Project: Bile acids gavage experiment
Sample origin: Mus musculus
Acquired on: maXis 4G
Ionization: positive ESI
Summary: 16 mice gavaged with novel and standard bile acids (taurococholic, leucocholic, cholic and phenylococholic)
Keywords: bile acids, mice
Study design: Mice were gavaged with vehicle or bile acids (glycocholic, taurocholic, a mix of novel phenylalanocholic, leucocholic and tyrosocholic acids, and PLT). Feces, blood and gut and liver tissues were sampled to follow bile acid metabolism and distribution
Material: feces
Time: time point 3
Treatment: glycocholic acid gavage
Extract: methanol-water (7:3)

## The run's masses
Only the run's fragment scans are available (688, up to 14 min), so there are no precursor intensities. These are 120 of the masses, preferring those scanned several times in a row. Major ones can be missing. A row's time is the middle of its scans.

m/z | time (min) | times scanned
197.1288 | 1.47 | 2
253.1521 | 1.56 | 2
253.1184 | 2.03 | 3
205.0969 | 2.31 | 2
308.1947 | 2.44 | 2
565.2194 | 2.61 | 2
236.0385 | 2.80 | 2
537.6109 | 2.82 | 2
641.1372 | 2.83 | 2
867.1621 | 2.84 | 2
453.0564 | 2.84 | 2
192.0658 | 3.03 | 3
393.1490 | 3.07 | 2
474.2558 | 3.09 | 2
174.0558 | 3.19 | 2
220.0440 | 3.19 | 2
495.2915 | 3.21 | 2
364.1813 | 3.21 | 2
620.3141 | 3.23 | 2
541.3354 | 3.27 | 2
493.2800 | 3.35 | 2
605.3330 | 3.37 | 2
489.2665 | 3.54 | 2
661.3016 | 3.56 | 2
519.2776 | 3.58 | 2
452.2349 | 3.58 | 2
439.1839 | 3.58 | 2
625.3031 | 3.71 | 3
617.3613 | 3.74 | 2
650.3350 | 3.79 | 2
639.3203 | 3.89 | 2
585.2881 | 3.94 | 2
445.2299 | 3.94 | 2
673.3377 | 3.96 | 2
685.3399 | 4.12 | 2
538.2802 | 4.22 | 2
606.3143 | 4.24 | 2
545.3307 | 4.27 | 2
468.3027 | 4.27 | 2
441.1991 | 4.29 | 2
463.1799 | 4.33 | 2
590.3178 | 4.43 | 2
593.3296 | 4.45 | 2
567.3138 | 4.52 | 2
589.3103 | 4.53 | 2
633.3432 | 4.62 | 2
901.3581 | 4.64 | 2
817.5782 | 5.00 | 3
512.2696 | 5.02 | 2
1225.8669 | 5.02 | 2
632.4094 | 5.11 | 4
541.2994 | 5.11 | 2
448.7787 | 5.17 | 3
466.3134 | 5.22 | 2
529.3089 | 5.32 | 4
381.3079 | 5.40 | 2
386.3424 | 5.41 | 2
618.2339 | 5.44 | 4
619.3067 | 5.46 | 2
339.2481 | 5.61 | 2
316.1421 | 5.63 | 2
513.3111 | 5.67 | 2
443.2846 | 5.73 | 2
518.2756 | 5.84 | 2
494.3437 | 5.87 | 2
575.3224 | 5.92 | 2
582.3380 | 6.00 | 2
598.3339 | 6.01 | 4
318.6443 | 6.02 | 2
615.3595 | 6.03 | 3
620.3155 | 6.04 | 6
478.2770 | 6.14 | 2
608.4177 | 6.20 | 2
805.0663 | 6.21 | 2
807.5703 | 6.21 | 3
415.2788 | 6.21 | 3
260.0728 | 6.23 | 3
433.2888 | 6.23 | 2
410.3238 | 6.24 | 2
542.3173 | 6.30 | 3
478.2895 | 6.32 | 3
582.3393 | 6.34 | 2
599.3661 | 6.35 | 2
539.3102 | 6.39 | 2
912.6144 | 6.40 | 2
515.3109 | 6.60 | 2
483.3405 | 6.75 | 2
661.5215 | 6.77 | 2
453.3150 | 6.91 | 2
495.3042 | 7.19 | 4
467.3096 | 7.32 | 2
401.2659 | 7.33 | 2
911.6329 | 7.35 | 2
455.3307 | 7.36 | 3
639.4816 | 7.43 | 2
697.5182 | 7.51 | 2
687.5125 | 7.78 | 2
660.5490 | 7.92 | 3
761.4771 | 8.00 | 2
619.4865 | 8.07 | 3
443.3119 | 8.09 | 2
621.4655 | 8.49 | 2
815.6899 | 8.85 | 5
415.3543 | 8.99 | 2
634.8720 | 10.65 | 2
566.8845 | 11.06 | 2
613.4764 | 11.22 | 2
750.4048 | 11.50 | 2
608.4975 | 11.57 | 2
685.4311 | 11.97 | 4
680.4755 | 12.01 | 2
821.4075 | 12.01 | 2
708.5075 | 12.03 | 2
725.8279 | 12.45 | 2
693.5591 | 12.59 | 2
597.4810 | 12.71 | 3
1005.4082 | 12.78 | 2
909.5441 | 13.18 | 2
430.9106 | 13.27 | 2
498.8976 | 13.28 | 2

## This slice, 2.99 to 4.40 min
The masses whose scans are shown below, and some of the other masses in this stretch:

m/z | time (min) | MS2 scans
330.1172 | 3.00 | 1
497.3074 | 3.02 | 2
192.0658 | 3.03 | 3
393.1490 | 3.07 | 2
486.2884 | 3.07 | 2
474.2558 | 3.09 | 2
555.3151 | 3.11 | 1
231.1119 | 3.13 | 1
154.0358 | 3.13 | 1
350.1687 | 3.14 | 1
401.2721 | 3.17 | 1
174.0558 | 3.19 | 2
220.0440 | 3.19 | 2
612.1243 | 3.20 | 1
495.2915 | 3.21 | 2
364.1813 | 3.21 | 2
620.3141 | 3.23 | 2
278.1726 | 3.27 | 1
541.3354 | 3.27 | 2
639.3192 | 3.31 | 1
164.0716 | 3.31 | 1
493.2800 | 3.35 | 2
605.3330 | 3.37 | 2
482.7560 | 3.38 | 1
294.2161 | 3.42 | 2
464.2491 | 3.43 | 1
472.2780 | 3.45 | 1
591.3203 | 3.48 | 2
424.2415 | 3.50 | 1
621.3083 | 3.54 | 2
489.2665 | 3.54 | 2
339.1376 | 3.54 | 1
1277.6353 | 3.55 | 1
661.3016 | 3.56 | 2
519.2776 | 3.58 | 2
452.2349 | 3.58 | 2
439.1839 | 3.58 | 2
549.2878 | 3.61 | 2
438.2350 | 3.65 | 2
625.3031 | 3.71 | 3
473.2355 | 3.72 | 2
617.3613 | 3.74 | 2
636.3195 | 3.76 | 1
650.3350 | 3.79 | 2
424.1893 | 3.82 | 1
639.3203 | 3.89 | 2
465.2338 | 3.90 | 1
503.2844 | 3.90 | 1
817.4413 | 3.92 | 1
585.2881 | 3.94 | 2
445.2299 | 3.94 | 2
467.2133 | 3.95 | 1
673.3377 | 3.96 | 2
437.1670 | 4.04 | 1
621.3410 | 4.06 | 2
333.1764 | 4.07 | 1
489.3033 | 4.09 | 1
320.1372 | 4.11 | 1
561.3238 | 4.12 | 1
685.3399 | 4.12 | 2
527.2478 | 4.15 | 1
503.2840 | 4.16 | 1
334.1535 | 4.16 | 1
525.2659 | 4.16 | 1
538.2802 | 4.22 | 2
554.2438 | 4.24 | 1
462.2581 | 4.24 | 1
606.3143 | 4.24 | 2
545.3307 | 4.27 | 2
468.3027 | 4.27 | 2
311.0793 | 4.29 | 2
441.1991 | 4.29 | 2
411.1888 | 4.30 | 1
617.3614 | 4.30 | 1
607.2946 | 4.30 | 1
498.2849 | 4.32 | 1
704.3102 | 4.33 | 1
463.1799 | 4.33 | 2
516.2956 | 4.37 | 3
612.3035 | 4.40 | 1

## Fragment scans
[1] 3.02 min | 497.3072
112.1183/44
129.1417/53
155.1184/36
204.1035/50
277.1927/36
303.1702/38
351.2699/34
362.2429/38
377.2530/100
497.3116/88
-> Not annotated.

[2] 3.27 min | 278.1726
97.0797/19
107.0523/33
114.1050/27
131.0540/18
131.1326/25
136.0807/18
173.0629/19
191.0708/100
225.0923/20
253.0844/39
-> Ion C16H24NO3+, likely [M+H]+ of C16H23NO3; structure open. Some main peaks are unassigned, so the spectrum may be mixed.

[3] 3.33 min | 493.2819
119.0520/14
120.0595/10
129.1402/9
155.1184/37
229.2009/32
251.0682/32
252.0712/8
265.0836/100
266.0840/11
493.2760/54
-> Candidate ion formulas, none certain: C25H41N4O4S+, score 0.28.

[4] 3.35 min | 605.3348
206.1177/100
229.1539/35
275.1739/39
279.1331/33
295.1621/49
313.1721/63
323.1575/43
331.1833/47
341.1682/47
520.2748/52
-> Ion C27H49N4O11+, likely [M+H]+ of C27H48N4O11; structure open. This scan alone may not settle the call.
Peaks: 206.1177 C12H16NO2+ | 229.1539 C11H21N2O3+ | 279.1331 C14H19N2O4+ | 295.1621 C10H23N4O6+ | 323.1575 C11H23N4O7+ | 341.1682 C11H25N4O8+ | 520.2748 C24H42NO11+ (C3H7N3 lost)

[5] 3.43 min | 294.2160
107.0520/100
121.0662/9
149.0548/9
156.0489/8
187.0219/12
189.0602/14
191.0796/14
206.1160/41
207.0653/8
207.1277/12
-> Unassigned.

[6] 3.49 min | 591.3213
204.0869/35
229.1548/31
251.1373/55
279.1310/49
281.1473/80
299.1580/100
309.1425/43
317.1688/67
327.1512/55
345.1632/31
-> Ion C26H47N4O11+, likely [M+H]+ of C26H46N4O11; structure open.
Peaks: 204.0869 C8H14NO5+ | 229.1548 C11H21N2O3+ | 279.1310 C9H19N4O6+ | 327.1512 C10H23N4O8+ | 345.1632 C10H25N4O9+

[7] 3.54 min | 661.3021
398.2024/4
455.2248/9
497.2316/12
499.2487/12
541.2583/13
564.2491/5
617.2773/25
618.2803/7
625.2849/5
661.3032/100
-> Best ion formula, uncertain: C30H46N4NaO11+.
Peaks: 398.2024 C16H32NO10+ | 497.2316 C27H33N2O7+ | 499.2487 C23H40NaO10+ (C7H6N4O lost) | 541.2583 C29H37N2O8+ | 564.2491 C28H38NO11+ (C2H8N3Na lost) | 617.2773 C28H42N4NaO10+ (C2H4O lost) | 661.3032 precursor

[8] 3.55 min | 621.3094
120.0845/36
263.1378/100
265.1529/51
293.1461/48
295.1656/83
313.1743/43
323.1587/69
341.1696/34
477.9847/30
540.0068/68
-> Best ion formula, uncertain: C30H45N4O10+. Another ion of the same compound would help confirm this.
Peaks: 263.1378 C14H19N2O3+ | 293.1461 C10H21N4O6+ | 295.1656 C15H23N2O4+

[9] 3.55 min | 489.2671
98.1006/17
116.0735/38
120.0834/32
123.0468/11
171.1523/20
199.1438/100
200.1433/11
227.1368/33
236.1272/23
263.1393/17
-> Best ion formula, uncertain: C25H37N4O6+.
Peaks: 199.1438 C10H19N2O2+ | 200.1433 C14H18N+ | 227.1368 C6H19N4O5+ | 263.1393 C14H19N2O3+

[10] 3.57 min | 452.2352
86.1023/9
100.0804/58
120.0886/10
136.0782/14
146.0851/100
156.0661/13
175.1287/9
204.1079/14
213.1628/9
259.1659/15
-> Best ion formula, uncertain: C22H34N3O7+. This scan alone may not settle the call.
Peaks: 146.0851 C9H10N2+• | 156.0661 C7H10NO3+ | 213.1628 C16H21+ | 259.1659 C12H23N2O4+ (C10H11NO3 lost)

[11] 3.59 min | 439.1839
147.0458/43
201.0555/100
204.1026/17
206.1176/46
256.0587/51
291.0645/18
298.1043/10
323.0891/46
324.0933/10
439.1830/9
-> Ion C24H27N2O6+, likely [M+H]+ of C24H26N2O6; structure open.
Peaks: 201.0555 C12H9O3+ | 204.1026 C12H14NO2+ | 206.1176 C12H16NO2+ | 291.0645 C18H11O4+ (C6H16N2O2 lost) | 439.1830 precursor

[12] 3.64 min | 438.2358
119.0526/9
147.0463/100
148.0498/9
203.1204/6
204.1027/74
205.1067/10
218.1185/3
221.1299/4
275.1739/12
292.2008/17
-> [M+H]+ of C25H31N3O4; best candidate, uncertain: Dicoumaroyl Spermidine, O=C(C=Cc1ccc(O)cc1)NCCCCNCCCNC(=O)C=Cc1ccc(O)cc1.
Candidates for C25H31N3O4 [M+H]+, with the chance of each: Dicoumaroyl Spermidine, O=C(C=Cc1ccc(O)cc1)NCCCCNCCCNC(=O)C=Cc1ccc(O)cc1 (0.51) | O=C1CC(c2ccc(O)cc2)NCCCN(C(=O)C=Cc2ccc(O)cc2)CCCCN1 (0.09) | O=C1CC(c2ccc(O)cc2)NCCCCN(C(=O)C=Cc2ccc(O)cc2)CCCN1 (in silico) (0.03) | not listed (0.37)
Peaks: 204.1027 C12H14NO2+ | 221.1299 C12H17N2O2+ | 275.1739 C16H23N2O2+ (C9H9NO2 lost) | 292.2008 C16H26N3O2+ (C9H6O2 lost)

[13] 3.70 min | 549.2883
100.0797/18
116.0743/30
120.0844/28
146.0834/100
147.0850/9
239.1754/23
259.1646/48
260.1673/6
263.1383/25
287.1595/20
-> Best ion formula, uncertain: C27H41N4O8+.
Peaks: 146.0834 C9H10N2+• | 239.1754 C13H23N2O2+ | 259.1646 C12H23N2O4+ | 263.1383 C14H19N2O3+ | 287.1595 C13H23N2O5+

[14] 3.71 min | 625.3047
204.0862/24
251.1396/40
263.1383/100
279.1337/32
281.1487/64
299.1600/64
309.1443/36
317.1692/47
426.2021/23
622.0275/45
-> Ion C29H45N4O11+, likely [M+H]+ of C29H44N4O11; structure open. This scan alone may not settle the call.
Candidates for C29H44N4O11 [M+H]+, with the chance of each: CC(C)CC(NC(=O)C(CO)NCC(=O)C(O)C(O)C(O)CO)C(=O)NC(Cc1ccccc1)C(=O)N1CCCC1C(=O)O (in silico) (0.06) | CCC(C)C(NC(=O)C(CO)NCC(=O)C(O)C(O)C(O)CO)C(=O)NC(Cc1ccccc1)C(=O)N1CCCC1C(=O)O (in silico) (0.05) | not listed (0.89)
Peaks: 204.0862 C8H14NO5+ | 251.1396 C13H19N2O3+ | 263.1383 C14H19N2O3+ | 279.1337 C14H19N2O4+ | 281.1487 C14H21N2O4+ | 299.1600 C14H23N2O5+ | 309.1443 C15H21N2O5+

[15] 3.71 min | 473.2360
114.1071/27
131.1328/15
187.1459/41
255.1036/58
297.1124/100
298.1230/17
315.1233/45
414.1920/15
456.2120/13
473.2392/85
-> Best ion formula, uncertain: C24H33N4O6+. This spectrum alone may not be enough to confirm it.
Candidates for C24H32N4O6 [M+H]+, with the chance of each: CC(C)C(NC(=O)C1CCCN1C(=O)C(Cc1ccccc1)NC(=O)C1CCC(=O)N1)C(=O)O (in silico) (0.11) | not listed (0.89)
Peaks: 187.1459 C9H19N2O2+ | 255.1036 C16H15O3+ | 297.1124 C18H17O4+ (C6H16N4O2 lost) | 298.1230 C21H16NO+ | 315.1233 C18H19O5+ (C6H14N4O lost) | 414.1920 C23H28NO6+ (CH5N3 lost) | 456.2120 C24H30N3O6+ (NH3 lost) | 473.2392 precursor

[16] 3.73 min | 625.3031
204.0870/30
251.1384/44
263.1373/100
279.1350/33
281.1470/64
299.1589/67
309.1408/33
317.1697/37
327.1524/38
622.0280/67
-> Ion C29H45N4O11+, likely [M+H]+ of C29H44N4O11; structure open.
Candidates for C29H44N4O11 [M+H]+, with the chance of each: CC(C)CC(NC(=O)C(CO)NCC(=O)C(O)C(O)C(O)CO)C(=O)NC(Cc1ccccc1)C(=O)N1CCCC1C(=O)O (in silico) (0.08) | CCC(C)C(NC(=O)C(CO)NCC(=O)C(O)C(O)C(O)CO)C(=O)NC(Cc1ccccc1)C(=O)N1CCCC1C(=O)O (in silico) (0.06) | not listed (0.86)
Peaks: 204.0870 C8H14NO5+ | 251.1384 C13H19N2O3+ | 279.1350 C14H19N2O4+ | 281.1470 C9H21N4O6+ | 327.1524 C10H23N4O8+

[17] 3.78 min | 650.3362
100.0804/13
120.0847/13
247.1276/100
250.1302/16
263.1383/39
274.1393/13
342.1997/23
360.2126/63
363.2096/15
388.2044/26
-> Ion C31H48N5O10+, likely [M+H]+ of C31H47N5O10; structure open. Likely class: Carboxylic acids and derivatives.
Peaks: 263.1383 C14H19N2O3+ | 274.1393 C11H20N3O5+ | 360.2126 C16H30N3O6+ | 388.2044 C12H30N5O9+

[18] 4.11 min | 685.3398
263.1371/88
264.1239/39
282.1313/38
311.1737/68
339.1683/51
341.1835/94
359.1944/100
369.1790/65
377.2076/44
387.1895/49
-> Ion C35H49N4O10+, likely [M+H]+ of C35H48N4O10; structure open.
Candidates for C35H48N4O10 [M+H]+, with the chance of each: CC(C)CC(NC(=O)C(Cc1ccccc1)NCC(=O)C(O)C(O)C(O)CO)C(=O)NC(Cc1ccccc1)C(=O)N1CCCC1C(=O)O (in silico) (0.10) | CCC(C)C(NC(=O)C(Cc1ccccc1)NCC(=O)C(O)C(O)C(O)CO)C(=O)NC(Cc1ccccc1)C(=O)N1CCCC1C(=O)O (in silico) (0.04) | not listed (0.86)
Peaks: 264.1239 C14H18NO4+ | 377.2076 C20H29N2O5+

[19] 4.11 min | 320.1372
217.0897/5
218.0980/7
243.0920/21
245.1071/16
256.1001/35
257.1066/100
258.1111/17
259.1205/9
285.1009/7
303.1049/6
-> Ion C19H18N3O2+, likely [M+H]+ of C19H17N3O2; structure open.
Candidates for C19H17N3O2 [M+H]+, with the chance of each: 2-amino-3-[2-(1H-indol-3-yl)-1H-indol-3-yl]propanoic acid, NC(Cc1c(-c2c[nH]c3ccccc23)[nH]c2ccccc12)C(=O)O (0.17) | not listed (0.83)
Peaks: 218.0980 C16H12N+ (C3H6N2O2 lost) | 243.0920 C17H11N2+ (C2H7NO2 lost) | 245.1071 C17H13N2+ (C2H5NO2 lost) | 256.1001 C18H12N2+• | 257.1066 C18H13N2+ (CH5NO2 lost) | 285.1009 C19H13N2O+ (H2O + NH3 lost)

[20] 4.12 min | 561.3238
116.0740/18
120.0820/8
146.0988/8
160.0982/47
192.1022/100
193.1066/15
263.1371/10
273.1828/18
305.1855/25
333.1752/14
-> Ion C29H45N4O7+, likely [M+H]+ of C29H44N4O7; structure open. This scan alone may not settle the call.
Peaks: 120.0820 C8H10N+ | 160.0982 C7H14NO3+ | 192.1022 C11H14NO2+ | 273.1828 C13H25N2O4+ | 305.1855 C17H25N2O3+ | 333.1752 C13H25N4O6+

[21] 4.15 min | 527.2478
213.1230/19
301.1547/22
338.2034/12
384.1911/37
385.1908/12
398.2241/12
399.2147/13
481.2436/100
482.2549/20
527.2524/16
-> Neutral losses: CH2O2 to 481.2436. Candidate ion formulas, none certain: C27H35N4O7+, score 0.16.

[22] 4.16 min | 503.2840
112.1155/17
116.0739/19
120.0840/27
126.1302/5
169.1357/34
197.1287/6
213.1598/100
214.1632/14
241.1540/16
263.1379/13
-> Best ion formula, uncertain: C26H39N4O6+. Another ion of the same compound would help confirm this.
Peaks: 197.1287 C10H17N2O2+ | 213.1598 C11H21N2O2+ | 241.1540 C12H21N2O3+ | 263.1379 C14H19N2O3+

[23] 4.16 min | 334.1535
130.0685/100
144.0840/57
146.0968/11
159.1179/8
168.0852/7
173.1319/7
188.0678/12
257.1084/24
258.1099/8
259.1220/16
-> Ion formula C20H20N3O2+; adduct and structure open. Some main peaks are unassigned, so the spectrum may be mixed.

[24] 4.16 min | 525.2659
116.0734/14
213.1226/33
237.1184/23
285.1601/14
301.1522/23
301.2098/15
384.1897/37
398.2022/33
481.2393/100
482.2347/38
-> Ion C26H38N4NaO6+, likely [M+Na]+ of C26H38N4O6; structure open. Another ion of the same compound would help confirm this.
Peaks: 237.1184 C7H17N4O5+ | 301.2098 C13H30N2NaO4+ | 481.2393 C24H34N4NaO5+ (C2H4O lost)

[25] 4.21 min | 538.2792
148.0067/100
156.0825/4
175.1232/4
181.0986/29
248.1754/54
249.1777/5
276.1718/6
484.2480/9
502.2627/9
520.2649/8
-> Ion C26H45NNaO7S+, likely [M+Na]+ of C26H45NO7S; structure open. Likely class: Steroids and steroid derivatives. This scan alone may not settle the call.
Candidates for C26H45NO7S [M+Na]+, with the chance of each: taurohyocholic acid, CC(CCC(=O)NCCS(=O)(=O)O)C1CCC2C3C(O)C(O)C4CC(O)CCC4(C)C3CCC12C (0.07) | CC(CCC(=O)NCCS(=O)(=O)O)C1CCC2C3CC(O)C4CC(O)CCC4(C)C3CC(O)C12C (0.03) | Taurocholic acid, CC(CCC(=O)NCCS(=O)(=O)O)C1CCC2C3C(O)CC4CC(O)CCC4(C)C3CC(O)C12C (0.03) | not listed (0.87)
Peaks: 148.0067 C4H6NO3S+ | 156.0825 C6H15NNaS+

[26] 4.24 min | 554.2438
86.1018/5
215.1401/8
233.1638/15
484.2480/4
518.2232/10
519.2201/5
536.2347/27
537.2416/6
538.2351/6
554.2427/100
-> Neutral losses: H2O to 536.2347. Candidate ion formulas, none certain: C27H35F3N3O6+, score 0.17.

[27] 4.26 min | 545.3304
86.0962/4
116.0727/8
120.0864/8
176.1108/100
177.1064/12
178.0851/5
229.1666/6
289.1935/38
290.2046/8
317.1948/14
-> Best ion formula, uncertain: C29H45N4O6+. This scan alone may not settle the call.

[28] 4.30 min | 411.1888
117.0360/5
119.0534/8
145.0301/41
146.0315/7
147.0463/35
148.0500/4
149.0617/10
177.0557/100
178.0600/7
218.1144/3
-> [M+H]+ of C23H26N2O5, probably COc1cc(C=CC(=O)NCCCCNC(=O)C=Cc2ccc(O)cc2)ccc1O. Likely class: Cinnamic acids and derivatives. This scan alone may not settle the call.
Candidates for C23H26N2O5 [M+H]+, with the chance of each: COc1cc(C=CC(=O)NCCCCNC(=O)C=Cc2ccc(O)cc2)ccc1O (0.74) | not listed (0.26)
Peaks: 177.0557 C10H9O3+ feruloyl acylium

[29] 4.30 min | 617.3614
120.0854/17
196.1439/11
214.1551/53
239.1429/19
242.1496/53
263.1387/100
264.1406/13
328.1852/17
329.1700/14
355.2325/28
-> Ion C31H49N6O7+, likely [M+H]+ of C31H48N6O7; structure open. Likely class: Polypeptides. This scan alone may not settle the call.
Peaks: 196.1439 C10H18N3O+ | 214.1551 C10H20N3O2+ | 239.1429 C17H19O+ | 242.1496 C11H20N3O3+ | 263.1387 C14H19N2O3+ | 329.1700 C15H25N2O6+

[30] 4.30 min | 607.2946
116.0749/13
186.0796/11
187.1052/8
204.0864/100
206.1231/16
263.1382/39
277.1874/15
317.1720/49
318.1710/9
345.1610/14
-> Unassigned.

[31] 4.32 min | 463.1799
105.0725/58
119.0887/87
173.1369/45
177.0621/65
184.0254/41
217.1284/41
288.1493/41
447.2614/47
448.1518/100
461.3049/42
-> Ion formula C24H28N2NaO6+; adduct and structure open. Another ion of the same compound would help confirm this.

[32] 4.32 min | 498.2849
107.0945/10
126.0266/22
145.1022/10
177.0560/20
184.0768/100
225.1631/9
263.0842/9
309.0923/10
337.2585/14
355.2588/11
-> Fragments with one fitting formula: 145.1022 C11H13+.

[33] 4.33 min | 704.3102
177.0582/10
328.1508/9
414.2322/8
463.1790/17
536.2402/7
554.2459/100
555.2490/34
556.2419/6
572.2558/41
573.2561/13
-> Candidate ion formulas, none certain: C32H50NO16+, score 0.39.

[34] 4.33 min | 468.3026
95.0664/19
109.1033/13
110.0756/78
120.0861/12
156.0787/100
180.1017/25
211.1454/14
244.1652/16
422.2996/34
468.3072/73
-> Ion C24H42N3O6+, likely [M+H]+ of C24H41N3O6; structure open. Likely class: Carboxylic acids and derivatives.
Candidates for C24H41N3O6 [M+H]+, with the chance of each: CCCCCCCCC1OOC(CCCCCCCC(=O)NC(Cc2cnc[nH]2)C(=O)O)O1 (in silico) (0.20) | not listed (0.80)
Peaks: 180.1017 C10H14NO2+ | 211.1454 C11H19N2O2+ | 244.1652 C11H22N3O3+ | 422.2996 C23H40N3O4+ (CH2O2 lost) | 468.3072 precursor

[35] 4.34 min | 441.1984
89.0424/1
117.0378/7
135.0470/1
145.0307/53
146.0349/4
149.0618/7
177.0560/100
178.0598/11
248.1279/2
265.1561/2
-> Best structure, with high confidence: Diferuloyl putrescine, COc1cc(C=CC(=O)NCCCCNC(=O)C=Cc2ccc(O)c(OC)c2)ccc1O (C24H28N2O6, [M+H]+). Likely class: Cinnamic acids and derivatives.
Candidates for C24H28N2O6 [M+H]+, with the chance of each: Diferuloyl putrescine, COc1cc(C=CC(=O)NCCCCNC(=O)C=Cc2ccc(O)c(OC)c2)ccc1O (0.93) | not listed (0.07)
Peaks: 177.0560 C10H9O3+ feruloyl acylium

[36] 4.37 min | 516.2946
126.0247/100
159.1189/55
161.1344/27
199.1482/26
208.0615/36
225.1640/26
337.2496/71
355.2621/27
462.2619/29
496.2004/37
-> Ion formula C26H46NO7S+; adduct and structure open.

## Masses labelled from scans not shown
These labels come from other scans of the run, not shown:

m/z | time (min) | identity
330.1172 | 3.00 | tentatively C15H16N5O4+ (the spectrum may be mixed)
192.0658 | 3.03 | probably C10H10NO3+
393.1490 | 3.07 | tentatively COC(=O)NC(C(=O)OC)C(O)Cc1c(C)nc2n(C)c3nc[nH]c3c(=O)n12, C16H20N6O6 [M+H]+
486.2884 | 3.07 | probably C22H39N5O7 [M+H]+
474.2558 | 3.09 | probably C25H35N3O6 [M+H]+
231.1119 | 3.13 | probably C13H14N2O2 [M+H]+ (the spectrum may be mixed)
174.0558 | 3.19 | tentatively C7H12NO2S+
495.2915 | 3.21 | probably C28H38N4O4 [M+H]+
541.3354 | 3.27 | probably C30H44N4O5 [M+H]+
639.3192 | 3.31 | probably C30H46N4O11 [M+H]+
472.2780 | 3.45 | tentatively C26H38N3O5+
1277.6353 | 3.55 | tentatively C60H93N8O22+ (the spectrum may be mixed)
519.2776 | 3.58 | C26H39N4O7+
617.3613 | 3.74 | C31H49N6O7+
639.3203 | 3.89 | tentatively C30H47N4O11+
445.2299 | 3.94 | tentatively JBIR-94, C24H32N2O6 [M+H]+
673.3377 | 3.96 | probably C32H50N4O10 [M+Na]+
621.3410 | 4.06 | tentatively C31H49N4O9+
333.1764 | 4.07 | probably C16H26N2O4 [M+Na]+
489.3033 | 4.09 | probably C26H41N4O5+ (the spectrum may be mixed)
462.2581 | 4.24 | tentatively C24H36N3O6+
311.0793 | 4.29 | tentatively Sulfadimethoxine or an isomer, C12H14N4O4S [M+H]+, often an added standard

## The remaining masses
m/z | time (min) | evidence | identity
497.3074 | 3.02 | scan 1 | unassigned
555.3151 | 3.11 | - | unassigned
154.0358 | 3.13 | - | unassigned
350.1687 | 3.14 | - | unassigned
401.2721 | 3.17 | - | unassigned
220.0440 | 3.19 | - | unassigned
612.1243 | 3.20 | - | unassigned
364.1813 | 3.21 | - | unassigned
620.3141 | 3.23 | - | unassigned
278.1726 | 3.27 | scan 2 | probably C16H23NO3 [M+H]+ (the spectrum may be mixed)
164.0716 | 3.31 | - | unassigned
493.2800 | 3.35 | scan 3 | unassigned
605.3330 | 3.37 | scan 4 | probably C27H48N4O11 [M+H]+
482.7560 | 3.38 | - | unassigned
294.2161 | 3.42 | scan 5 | unassigned
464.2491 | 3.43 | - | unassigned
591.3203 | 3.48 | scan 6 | probably C26H46N4O11 [M+H]+
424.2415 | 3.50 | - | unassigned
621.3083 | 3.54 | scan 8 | tentatively C30H45N4O10+
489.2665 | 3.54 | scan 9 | tentatively C25H37N4O6+
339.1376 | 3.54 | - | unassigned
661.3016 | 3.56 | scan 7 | tentatively C30H46N4NaO11+
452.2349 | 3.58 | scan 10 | tentatively C22H34N3O7+
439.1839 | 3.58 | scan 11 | probably C24H26N2O6 [M+H]+
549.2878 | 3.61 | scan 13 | tentatively C27H41N4O8+
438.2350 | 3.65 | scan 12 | tentatively Dicoumaroyl Spermidine, C25H31N3O4 [M+H]+
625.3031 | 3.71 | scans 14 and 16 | probably C29H44N4O11 [M+H]+
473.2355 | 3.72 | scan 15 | tentatively C24H33N4O6+
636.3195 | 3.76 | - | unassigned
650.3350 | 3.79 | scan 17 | probably C31H47N5O10 [M+H]+
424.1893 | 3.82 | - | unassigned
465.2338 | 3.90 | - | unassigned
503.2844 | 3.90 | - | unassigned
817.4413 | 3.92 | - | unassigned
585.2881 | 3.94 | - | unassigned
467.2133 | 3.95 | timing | probably [M+Na]+ of the molecule that gives 445.2299 (tentatively JBIR-94)
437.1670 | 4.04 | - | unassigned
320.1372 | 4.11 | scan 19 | probably C19H17N3O2 [M+H]+
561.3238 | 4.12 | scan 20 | probably C29H44N4O7 [M+H]+
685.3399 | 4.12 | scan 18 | probably C35H48N4O10 [M+H]+
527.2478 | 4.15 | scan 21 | unassigned
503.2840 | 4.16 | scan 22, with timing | probably [M+H]+ of the molecule that gives 525.2659 (C26H38N4O6)
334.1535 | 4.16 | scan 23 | probably C20H20N3O2+ (the spectrum may be mixed)
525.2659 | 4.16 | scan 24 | probably C26H38N4O6 [M+Na]+
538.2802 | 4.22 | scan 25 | probably C26H45NO7S [M+Na]+
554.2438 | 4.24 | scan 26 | unassigned
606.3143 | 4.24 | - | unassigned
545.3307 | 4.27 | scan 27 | tentatively C29H45N4O6+
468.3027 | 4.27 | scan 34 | probably C24H41N3O6 [M+H]+
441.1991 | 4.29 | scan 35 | Diferuloyl putrescine, C24H28N2O6 [M+H]+
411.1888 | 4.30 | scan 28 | likely COc1cc(C=CC(=O)NCCCCNC(=O)C=Cc2ccc(O)cc2)ccc1O, C23H26N2O5 [M+H]+
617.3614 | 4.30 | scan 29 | probably C31H48N6O7 [M+H]+
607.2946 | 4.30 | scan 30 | unassigned
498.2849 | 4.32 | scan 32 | unassigned
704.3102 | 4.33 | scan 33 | unassigned
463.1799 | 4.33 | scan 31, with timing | probably [M+Na]+ of the molecule that gives 441.1991 (Diferuloyl putrescine)
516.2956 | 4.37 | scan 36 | probably C26H46NO7S+
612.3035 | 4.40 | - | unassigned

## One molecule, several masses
- At 3.94 min, 2 masses probably come from one molecule, tentatively JBIR-94 (C24H32N2O6): 445.2299 [M+H]+ and 467.2133 [M+Na]+.
- At 4.16 min, 2 masses probably come from one molecule, C26H38N4O6: 525.2659 [M+Na]+ and 503.2840 [M+H]+.
- At 4.29 min, 2 masses probably come from one molecule, Diferuloyl putrescine (C24H28N2O6): 441.1991 [M+H]+ and 463.1799 [M+Na]+.